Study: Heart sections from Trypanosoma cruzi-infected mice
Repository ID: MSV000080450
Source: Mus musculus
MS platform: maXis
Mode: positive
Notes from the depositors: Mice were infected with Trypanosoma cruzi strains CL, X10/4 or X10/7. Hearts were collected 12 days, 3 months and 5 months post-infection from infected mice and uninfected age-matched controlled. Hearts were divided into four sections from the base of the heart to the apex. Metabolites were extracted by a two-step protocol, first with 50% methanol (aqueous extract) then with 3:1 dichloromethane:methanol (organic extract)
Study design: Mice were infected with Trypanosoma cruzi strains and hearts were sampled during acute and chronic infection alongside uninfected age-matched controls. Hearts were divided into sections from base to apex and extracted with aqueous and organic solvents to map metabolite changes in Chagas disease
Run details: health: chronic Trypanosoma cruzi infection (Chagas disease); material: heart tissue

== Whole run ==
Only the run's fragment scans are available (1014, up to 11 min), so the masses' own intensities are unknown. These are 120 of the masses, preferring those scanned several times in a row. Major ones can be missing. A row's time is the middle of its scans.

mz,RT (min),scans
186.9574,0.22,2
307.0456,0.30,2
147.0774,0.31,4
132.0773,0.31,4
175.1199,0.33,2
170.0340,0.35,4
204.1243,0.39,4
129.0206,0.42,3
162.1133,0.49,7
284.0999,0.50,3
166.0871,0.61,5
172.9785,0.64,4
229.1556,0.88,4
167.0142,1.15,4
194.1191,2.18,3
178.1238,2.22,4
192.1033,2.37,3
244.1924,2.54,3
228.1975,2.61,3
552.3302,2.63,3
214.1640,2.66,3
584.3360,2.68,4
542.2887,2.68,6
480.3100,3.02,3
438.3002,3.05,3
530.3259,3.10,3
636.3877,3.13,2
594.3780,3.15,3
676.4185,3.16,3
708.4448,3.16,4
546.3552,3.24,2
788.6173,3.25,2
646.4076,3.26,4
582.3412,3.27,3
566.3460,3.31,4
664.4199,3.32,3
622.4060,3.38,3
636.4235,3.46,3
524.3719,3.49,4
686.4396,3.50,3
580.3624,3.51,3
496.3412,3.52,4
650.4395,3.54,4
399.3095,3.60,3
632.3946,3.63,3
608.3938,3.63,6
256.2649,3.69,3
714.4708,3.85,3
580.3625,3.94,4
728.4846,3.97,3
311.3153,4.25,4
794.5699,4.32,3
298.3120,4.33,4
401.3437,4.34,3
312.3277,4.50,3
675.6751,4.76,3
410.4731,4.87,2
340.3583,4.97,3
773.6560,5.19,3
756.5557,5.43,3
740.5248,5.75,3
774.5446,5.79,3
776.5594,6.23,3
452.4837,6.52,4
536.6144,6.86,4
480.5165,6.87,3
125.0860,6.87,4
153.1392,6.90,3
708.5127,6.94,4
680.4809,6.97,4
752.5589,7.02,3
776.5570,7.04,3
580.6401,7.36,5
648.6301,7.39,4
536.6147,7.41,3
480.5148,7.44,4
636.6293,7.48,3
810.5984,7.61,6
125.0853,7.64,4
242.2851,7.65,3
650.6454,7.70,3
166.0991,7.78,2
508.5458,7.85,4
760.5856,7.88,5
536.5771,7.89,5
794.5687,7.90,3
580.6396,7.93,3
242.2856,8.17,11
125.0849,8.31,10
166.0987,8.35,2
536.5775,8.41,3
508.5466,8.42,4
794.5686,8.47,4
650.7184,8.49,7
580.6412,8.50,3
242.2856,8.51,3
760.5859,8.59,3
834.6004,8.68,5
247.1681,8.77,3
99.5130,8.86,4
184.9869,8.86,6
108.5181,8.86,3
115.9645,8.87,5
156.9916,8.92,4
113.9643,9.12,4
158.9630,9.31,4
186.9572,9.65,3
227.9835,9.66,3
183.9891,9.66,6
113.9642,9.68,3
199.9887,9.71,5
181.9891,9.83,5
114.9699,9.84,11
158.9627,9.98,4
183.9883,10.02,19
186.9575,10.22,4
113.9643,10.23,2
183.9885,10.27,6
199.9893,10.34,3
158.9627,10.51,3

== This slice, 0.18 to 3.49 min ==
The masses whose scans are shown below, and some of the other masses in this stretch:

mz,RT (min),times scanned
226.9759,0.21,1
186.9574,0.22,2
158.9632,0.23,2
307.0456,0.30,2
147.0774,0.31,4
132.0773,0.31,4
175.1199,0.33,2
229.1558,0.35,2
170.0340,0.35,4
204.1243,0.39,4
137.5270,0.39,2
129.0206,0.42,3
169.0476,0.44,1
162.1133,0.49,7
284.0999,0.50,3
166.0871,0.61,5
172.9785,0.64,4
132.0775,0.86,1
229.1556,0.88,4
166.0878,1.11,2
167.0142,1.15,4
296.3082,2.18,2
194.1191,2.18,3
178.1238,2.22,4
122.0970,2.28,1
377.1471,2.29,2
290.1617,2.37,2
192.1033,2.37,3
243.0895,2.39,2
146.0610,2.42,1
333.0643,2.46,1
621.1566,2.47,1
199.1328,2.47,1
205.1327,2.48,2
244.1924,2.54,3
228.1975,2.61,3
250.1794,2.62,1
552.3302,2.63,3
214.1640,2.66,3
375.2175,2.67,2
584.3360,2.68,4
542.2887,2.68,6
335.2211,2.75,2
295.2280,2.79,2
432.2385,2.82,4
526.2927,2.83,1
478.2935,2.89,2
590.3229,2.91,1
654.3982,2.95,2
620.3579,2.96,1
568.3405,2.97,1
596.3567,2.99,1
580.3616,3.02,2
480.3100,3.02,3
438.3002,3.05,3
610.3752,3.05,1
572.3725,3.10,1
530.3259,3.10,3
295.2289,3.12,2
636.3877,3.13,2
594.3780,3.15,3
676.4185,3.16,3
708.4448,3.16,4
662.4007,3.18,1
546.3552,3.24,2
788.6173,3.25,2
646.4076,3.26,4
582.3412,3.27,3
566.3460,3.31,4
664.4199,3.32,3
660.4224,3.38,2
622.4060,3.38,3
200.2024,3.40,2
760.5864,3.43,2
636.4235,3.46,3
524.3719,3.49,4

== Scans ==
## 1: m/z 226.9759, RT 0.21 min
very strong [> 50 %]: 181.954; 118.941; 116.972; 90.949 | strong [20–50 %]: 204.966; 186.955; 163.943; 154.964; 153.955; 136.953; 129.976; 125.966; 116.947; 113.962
Tentative composition C6H6ClN2NaO2P+.

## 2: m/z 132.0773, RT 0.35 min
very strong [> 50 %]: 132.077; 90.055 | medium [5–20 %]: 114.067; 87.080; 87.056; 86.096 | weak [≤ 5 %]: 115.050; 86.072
Level 2: Creatine | C4H9N3O2 | [M+H]+ | CN(CC(=O)O)C(=N)N. Compound class: Organic acids and derivatives / Carboxylic acids and derivatives.
Peaks: 87.056 C3H7N2O+ (CH3NO lost); 90.055 C3H8NO2+ (CH2N2 lost); 114.067 C4H8N3O+ (H2O lost); 115.050 C4H7N2O2+ (NH3 lost); 132.077 precursor

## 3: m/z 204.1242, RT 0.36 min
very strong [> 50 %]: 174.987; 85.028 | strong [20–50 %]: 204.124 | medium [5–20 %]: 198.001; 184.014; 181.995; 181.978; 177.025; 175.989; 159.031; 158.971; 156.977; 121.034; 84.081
Composition C9H18NO4+; not identified further. (p = 0.93).
Peaks: 84.081 C5H10N+; 85.028 C4H5O2+; 204.124 precursor

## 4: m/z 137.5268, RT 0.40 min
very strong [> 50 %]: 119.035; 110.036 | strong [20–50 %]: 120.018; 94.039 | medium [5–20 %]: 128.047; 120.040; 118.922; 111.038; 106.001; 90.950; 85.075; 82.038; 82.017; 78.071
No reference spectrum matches. No formula scored well.

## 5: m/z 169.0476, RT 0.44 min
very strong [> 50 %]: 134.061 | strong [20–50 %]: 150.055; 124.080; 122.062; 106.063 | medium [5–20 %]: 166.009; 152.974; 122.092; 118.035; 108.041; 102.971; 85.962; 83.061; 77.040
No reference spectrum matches. No formula scored well.

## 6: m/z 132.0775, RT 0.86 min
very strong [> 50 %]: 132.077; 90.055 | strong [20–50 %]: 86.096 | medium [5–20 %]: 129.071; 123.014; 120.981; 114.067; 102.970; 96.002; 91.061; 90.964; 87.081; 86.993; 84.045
C4H10N3O2+; most likely C4H9N3O2 as [M+H]+. No structure assigned. (p = 0.92).
Peaks: 90.055 C3H8NO2+ (CH2N2 lost); 114.067 C4H8N3O+ (H2O lost); 132.077 precursor
Ranked candidates for C4H9N3O2 [M+H]+: Creatine, CN(CC(=O)O)C(=N)N: 0.39; other: 0.61

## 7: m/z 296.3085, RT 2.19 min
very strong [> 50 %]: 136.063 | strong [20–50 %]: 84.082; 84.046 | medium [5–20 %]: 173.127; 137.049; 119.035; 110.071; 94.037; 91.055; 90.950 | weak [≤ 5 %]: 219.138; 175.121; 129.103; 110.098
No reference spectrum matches. No formula scored well. By mass alone: 84.082 C5H10N+, 84.046 C4H6NO+. Commonly read as 84.082 (lysine or pipecolate immonium), 84.046 (glutamate or glutamine fragment), though other structures fit.

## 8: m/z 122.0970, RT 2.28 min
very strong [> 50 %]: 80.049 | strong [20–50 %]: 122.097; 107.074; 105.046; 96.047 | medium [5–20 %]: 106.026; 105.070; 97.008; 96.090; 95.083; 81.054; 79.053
C8H12N+; most likely C8H11N as [M+H]+. No structure assigned. (p = 0.99).
Peaks: 80.049 C5H6N+ (C3H6 lost); 105.070 C8H9+ (NH3 lost); 122.097 precursor
Ranked candidates for C8H11N [M+H]+: 2,4-Dimethylaniline, Cc1ccc(N)c(C)c1: 0.15; other: 0.85

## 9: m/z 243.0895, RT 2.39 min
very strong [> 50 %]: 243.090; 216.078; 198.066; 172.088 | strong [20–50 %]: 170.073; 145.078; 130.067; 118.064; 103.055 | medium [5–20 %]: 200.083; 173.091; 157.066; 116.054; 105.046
Formula C12H10N4O2, ion [M+H]+. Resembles lumichrome (Cc1cc2nc3nc(O)nc(O)c3nc2cc1C) but not peak for peak; possibly an isomer. (Organoheterocyclic compounds / Pteridines and derivatives).
Peaks: 103.055 C8H7+; 118.064 C8H8N+; 130.067 C9H8N+; 145.078 C9H9N2+ (C3H2N2O2 lost); 172.088 C10H10N3+ (C2HNO2 lost); 198.066 C11H8N3O+ (CH3NO lost); 200.083 C11H10N3O+ (HNCO lost); 216.078 C11H10N3O2+ (HCN lost); 243.090 precursor

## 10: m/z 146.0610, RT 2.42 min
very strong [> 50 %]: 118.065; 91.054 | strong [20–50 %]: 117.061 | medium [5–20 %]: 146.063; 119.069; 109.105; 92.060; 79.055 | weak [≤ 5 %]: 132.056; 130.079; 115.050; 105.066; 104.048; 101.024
Composition C9H8NO+; not identified further. (p = 1.00).
Peaks: 79.055 C6H7+ (C3HNO lost); 91.054 C7H7+ (C2HNO lost); 118.065 C8H8N+ (CO lost)

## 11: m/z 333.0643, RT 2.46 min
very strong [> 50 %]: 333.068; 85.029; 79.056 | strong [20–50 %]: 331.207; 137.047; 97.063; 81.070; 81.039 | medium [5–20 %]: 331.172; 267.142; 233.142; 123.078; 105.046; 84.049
[M+Na]+ of C12H14N4O4S; best candidate, uncertain: Sulfadimethoxine, COc1cc(NS(=O)(=O)c2ccc(N)cc2)nc(OC)n1. Another ion of the same compound would help confirm this. (p = 0.52).
Peaks: 79.056 C6H7+; 81.070 C6H9+; 85.029 C4H5O2+; 97.063 C4H10NaO+; 105.046 C6H5N2+; 137.047 C5H5N4O+; 333.068 precursor

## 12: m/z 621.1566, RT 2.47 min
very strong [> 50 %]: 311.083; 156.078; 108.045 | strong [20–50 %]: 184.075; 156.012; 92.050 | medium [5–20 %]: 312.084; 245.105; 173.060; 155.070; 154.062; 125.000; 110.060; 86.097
Appears at about the same time as scan 11, and together they fit one molecule, C12H14N4O4S, as [M+Na]+ there and [2M+H]+ here. The ion is then C24H29N8O8S2+.
Peaks: 86.097 C5H12N+; 92.050 C6H6N+; 108.045 C6H6NO+; 110.060 C6H8NO+; 154.062 C6H8N3O2+; 156.012 C6H6NO2S+; 156.078 C6H10N3O2+

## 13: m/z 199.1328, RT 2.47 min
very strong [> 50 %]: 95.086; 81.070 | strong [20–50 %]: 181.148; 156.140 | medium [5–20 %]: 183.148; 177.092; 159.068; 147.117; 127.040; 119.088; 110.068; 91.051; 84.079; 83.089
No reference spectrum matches. No formula scored well.

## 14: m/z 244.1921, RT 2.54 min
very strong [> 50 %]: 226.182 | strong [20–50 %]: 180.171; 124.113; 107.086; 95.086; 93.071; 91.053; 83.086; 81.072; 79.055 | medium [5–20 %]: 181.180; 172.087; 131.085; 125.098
Composition C13H26NO3+; not identified further. (p = 0.98).
Peaks: 79.055 C6H7+; 83.086 C6H11+; 91.053 C7H7+; 93.071 C7H9+; 95.086 C7H11+; 107.086 C8H11+; 124.113 C8H14N+; 125.098 C8H13O+; 131.085 C10H11+; 226.182 C13H24NO2+ (H2O lost)

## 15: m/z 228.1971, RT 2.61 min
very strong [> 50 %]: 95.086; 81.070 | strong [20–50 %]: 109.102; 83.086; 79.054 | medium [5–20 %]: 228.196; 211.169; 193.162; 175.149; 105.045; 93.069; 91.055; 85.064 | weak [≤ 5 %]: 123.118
Composition C13H26NO2+; not identified further. (p = 0.98).
Peaks: 79.054 C6H7+; 81.070 C6H9+; 83.086 C6H11+; 85.064 C5H9O+; 91.055 C7H7+; 93.069 C7H9+; 95.086 C7H11+; 109.102 C8H13+; 123.118 C9H15+; 175.149 C13H19+ (2 H2O + NH3 lost); 211.169 C13H23O2+ (NH3 lost); 228.196 precursor

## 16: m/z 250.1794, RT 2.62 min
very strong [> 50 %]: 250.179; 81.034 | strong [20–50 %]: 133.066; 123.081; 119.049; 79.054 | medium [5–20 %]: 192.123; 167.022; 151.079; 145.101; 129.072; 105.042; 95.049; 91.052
Composition C13H25NNaO2+; not identified further. Another ion of the same compound would help confirm this. (p = 0.95).
Peaks: 79.054 C6H7+; 81.034 C5H5O+; 123.081 C8H11O+; 145.101 C11H13+; 250.179 precursor

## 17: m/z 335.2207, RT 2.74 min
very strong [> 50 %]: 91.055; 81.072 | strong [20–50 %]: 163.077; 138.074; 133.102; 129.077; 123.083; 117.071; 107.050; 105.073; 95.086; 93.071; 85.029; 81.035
Composition C20H31O4+; not identified further. (p = 0.97).
Peaks: 81.035 C5H5O+; 81.072 C6H9+; 85.029 C4H5O2+; 91.055 C7H7+; 93.071 C7H9+; 95.086 C7H11+; 107.050 C7H7O+; 117.071 C9H9+; 133.102 C10H13+; 163.077 C10H11O2+

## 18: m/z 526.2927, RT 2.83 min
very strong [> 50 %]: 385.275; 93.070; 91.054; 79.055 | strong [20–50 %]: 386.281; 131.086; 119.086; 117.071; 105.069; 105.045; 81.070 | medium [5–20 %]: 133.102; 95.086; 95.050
Composition C27H45NO7P+; not identified further. (p = 0.99). Class: Glycerophospholipids.
Peaks: 79.055 C6H7+; 81.070 C6H9+; 91.054 C7H7+; 93.070 C7H9+; 95.050 C6H7O+; 95.086 C7H11+; 105.069 C8H9+; 117.071 C9H9+; 119.086 C9H11+; 131.086 C10H11+; 133.102 C10H13+; 385.275 C25H37O3+

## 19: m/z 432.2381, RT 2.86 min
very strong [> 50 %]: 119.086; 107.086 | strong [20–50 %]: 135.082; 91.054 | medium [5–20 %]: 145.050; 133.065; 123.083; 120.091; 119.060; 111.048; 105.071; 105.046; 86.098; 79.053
Tentative composition C24H34NO6+. (p = 0.59).
Peaks: 79.053 C6H7+; 86.098 C5H12N+; 91.054 C7H7+; 105.071 C8H9+; 107.086 C8H11+; 119.086 C9H11+; 133.065 C9H9O+; 135.082 C9H11O+; 145.050 C6H9O4+

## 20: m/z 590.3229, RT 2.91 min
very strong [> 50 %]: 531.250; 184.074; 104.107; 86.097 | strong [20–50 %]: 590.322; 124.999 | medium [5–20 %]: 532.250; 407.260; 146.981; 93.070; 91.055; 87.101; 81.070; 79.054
Composition C30H50NNaO7P+; not identified further. (p = 0.97).
Peaks: 79.054 C6H7+; 81.070 C6H9+; 86.097 C5H12N+; 91.055 C7H7+; 104.107 C5H14NO+; 146.981 C2H5NaO4P+; 531.250 C27H41NaO7P+ (C3H9N lost); 532.250 C26H40NNaO7P+ (C4H10 lost); 590.322 precursor

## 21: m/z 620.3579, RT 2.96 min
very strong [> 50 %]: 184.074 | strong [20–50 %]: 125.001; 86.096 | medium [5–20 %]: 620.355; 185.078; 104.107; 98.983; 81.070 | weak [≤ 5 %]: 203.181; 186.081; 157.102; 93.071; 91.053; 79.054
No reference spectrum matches. No formula scored well. By mass alone: 104.107 C5H14NO+, 86.096 C5H12N+.

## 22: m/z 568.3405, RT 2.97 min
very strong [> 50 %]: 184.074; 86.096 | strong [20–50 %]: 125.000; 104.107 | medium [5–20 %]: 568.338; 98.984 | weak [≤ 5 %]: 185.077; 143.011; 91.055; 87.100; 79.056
Level 3: LPC 22:6 | C30H50NO7P | [M+H]+. The chain is known only by its carbons and double bonds.
Peaks: 86.096 C5H12N+; 98.984 H4O4P+; 104.107 C5H14NO+; 568.338 precursor

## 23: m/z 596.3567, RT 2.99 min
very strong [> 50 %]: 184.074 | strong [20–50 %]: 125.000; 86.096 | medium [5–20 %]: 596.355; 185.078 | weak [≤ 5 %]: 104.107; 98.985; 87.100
Probably PC 20:1;O2, C28H54NO10P, as [M+H]+. (p = 0.78).
Peaks: 86.096 C5H12N+; 98.985 H4O4P+; 596.355 precursor

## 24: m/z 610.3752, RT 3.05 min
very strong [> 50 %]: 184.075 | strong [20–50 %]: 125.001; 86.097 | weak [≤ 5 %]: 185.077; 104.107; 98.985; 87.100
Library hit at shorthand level: PC 21:1;O2 | C29H56NO10P | [M+H]+. Sum composition; the individual chains are not resolved.
Peaks: 86.097 C5H12N+; 98.985 H4O4P+; 104.107 C5H14NO+

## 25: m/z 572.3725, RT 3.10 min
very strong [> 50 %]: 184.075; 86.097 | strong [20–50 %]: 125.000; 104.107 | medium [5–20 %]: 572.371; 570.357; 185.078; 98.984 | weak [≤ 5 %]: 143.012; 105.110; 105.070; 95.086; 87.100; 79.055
Level 3: LPC 22:4 | C30H54NO7P | [M+H]+.
Peaks: 86.097 C5H12N+; 98.984 H4O4P+; 104.107 C5H14NO+; 572.371 precursor

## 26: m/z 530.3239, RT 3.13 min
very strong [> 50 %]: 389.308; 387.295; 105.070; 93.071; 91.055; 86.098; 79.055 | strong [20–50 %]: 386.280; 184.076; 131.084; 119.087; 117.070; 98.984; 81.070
Composition C27H49NO7P+; not identified further. (p = 0.99). Class: Glycerophospholipids.
Peaks: 79.055 C6H7+; 81.070 C6H9+; 86.098 C5H12N+; 91.055 C7H7+; 93.071 C7H9+; 98.984 H4O4P+; 105.070 C8H9+; 117.070 C9H9+; 119.087 C9H11+; 131.084 C10H11+; 386.280 C21H41NO3P+; 389.308 C25H41O3+

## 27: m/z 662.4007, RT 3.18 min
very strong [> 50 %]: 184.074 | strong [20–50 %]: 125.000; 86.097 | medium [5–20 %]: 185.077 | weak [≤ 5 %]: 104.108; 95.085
Tentative composition C33H61NO10P+.
Peaks: 86.097 C5H12N+

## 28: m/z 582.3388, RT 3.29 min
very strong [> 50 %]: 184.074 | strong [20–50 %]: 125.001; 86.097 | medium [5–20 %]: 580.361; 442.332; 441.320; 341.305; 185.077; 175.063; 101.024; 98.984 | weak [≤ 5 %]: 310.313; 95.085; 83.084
Composition C27H53NO10P+; not identified further. (p = 0.94). Class: Glycerophospholipids.
Peaks: 83.084 C6H11+; 86.097 C5H12N+; 95.085 C7H11+; 98.984 H4O4P+; 101.024 C4H5O3+; 310.313 C20H40NO+; 341.305 C21H41O3+; 441.320 C25H45O6+; 442.332 C21H49NO6P+

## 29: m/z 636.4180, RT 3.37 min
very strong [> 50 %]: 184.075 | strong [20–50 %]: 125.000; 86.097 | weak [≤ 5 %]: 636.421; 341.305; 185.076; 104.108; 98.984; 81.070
Composition C32H63NO9P+; not identified further. (p = 0.99). Class: Glycerophospholipids.
Peaks: 86.097 C5H12N+; 341.305 C21H41O3+

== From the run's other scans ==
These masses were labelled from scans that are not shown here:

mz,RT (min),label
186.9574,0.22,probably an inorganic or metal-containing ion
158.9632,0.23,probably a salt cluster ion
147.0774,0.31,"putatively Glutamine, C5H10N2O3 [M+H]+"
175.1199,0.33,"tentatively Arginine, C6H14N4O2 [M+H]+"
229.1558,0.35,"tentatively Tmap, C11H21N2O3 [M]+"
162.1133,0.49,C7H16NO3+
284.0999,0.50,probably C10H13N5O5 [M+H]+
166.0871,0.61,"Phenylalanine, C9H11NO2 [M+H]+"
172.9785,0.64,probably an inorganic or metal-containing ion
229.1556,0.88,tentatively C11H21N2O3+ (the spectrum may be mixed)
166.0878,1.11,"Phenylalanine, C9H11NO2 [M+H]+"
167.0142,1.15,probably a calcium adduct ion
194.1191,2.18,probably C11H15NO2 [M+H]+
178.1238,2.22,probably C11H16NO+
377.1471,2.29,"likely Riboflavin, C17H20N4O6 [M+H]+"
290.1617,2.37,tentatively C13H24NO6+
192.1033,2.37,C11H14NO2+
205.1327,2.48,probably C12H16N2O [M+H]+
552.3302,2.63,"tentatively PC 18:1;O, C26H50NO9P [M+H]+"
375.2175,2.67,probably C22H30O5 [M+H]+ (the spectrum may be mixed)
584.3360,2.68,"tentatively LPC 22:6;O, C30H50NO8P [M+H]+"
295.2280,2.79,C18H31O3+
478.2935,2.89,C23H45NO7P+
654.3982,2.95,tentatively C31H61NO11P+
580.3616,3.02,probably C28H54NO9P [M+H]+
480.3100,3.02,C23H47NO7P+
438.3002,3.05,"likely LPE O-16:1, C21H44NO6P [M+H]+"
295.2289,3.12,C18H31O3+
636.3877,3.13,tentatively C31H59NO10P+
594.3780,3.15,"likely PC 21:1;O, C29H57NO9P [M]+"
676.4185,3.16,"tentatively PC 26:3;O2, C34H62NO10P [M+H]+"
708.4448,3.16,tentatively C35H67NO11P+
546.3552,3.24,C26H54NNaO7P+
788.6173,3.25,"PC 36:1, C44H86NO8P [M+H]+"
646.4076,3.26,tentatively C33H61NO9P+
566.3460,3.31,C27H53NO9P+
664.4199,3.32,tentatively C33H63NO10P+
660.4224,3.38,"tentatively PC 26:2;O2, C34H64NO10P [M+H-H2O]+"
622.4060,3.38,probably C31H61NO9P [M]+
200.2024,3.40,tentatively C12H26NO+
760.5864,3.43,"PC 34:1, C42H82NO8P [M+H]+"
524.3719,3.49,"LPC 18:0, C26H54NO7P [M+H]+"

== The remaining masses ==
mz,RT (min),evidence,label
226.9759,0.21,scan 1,tentatively C6H6ClN2NaO2P+
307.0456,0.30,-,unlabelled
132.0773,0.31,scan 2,"putatively Creatine, C4H9N3O2 [M+H]+"
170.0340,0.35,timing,probably [M+K]+ of the molecule that gives 132.0773 (putatively Creatine)
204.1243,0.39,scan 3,C9H18NO4+
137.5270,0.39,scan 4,unlabelled
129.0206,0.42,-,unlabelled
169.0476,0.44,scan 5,unlabelled
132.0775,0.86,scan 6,probably C4H9N3O2 [M+H]+
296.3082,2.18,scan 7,unlabelled
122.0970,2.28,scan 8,probably C8H11N [M+H]+
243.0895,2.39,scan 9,"tentatively lumichrome or an isomer, C12H10N4O2 [M+H]+"
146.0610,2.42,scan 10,C9H8NO+
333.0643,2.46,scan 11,"tentatively Sulfadimethoxine, C12H14N4O4S [M+Na]+, often an added standard"
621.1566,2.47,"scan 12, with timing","probably [2M+H]+ of the molecule that gives 333.0643 (tentatively Sulfadimethoxine), often an added standard"
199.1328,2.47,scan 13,unlabelled
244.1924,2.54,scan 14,C13H26NO3+
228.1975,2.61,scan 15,C13H26NO2+
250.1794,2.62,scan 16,probably C13H25NNaO2+
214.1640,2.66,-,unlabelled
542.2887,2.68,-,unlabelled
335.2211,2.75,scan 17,C20H31O4+
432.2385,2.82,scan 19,tentatively C24H34NO6+
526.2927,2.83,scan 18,C27H45NO7P+
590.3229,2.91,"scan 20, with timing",probably [M+Na]+ of the molecule that gives 568.3405 (LPC 22:6)
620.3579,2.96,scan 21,unlabelled
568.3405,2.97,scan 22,"LPC 22:6, C30H50NO7P [M+H]+"
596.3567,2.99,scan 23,"likely PC 20:1;O2, C28H54NO10P [M+H]+"
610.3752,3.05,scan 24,"putatively PC 21:1;O2, C29H56NO10P [M+H]+"
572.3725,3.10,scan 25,"LPC 22:4, C30H54NO7P [M+H]+"
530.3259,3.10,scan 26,C27H49NO7P+
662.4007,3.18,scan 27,tentatively C33H61NO10P+
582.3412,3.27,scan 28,C27H53NO10P+
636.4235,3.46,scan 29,C32H63NO9P+

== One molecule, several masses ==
- At 0.31 min, 2 masses probably come from one molecule, putatively Creatine (C4H9N3O2): 132.0773 [M+H]+ and 170.0340 [M+K]+.
- At 2.46 min, 2 masses probably come from one molecule, tentatively Sulfadimethoxine (C12H14N4O4S), often an added standard: 333.0643 [M+Na]+ and 621.1566 [2M+H]+.
- At 2.97 min, 2 masses probably come from one molecule, LPC 22:6 (C30H50NO7P): 568.3405 [M+H]+ and 590.3229 [M+Na]+.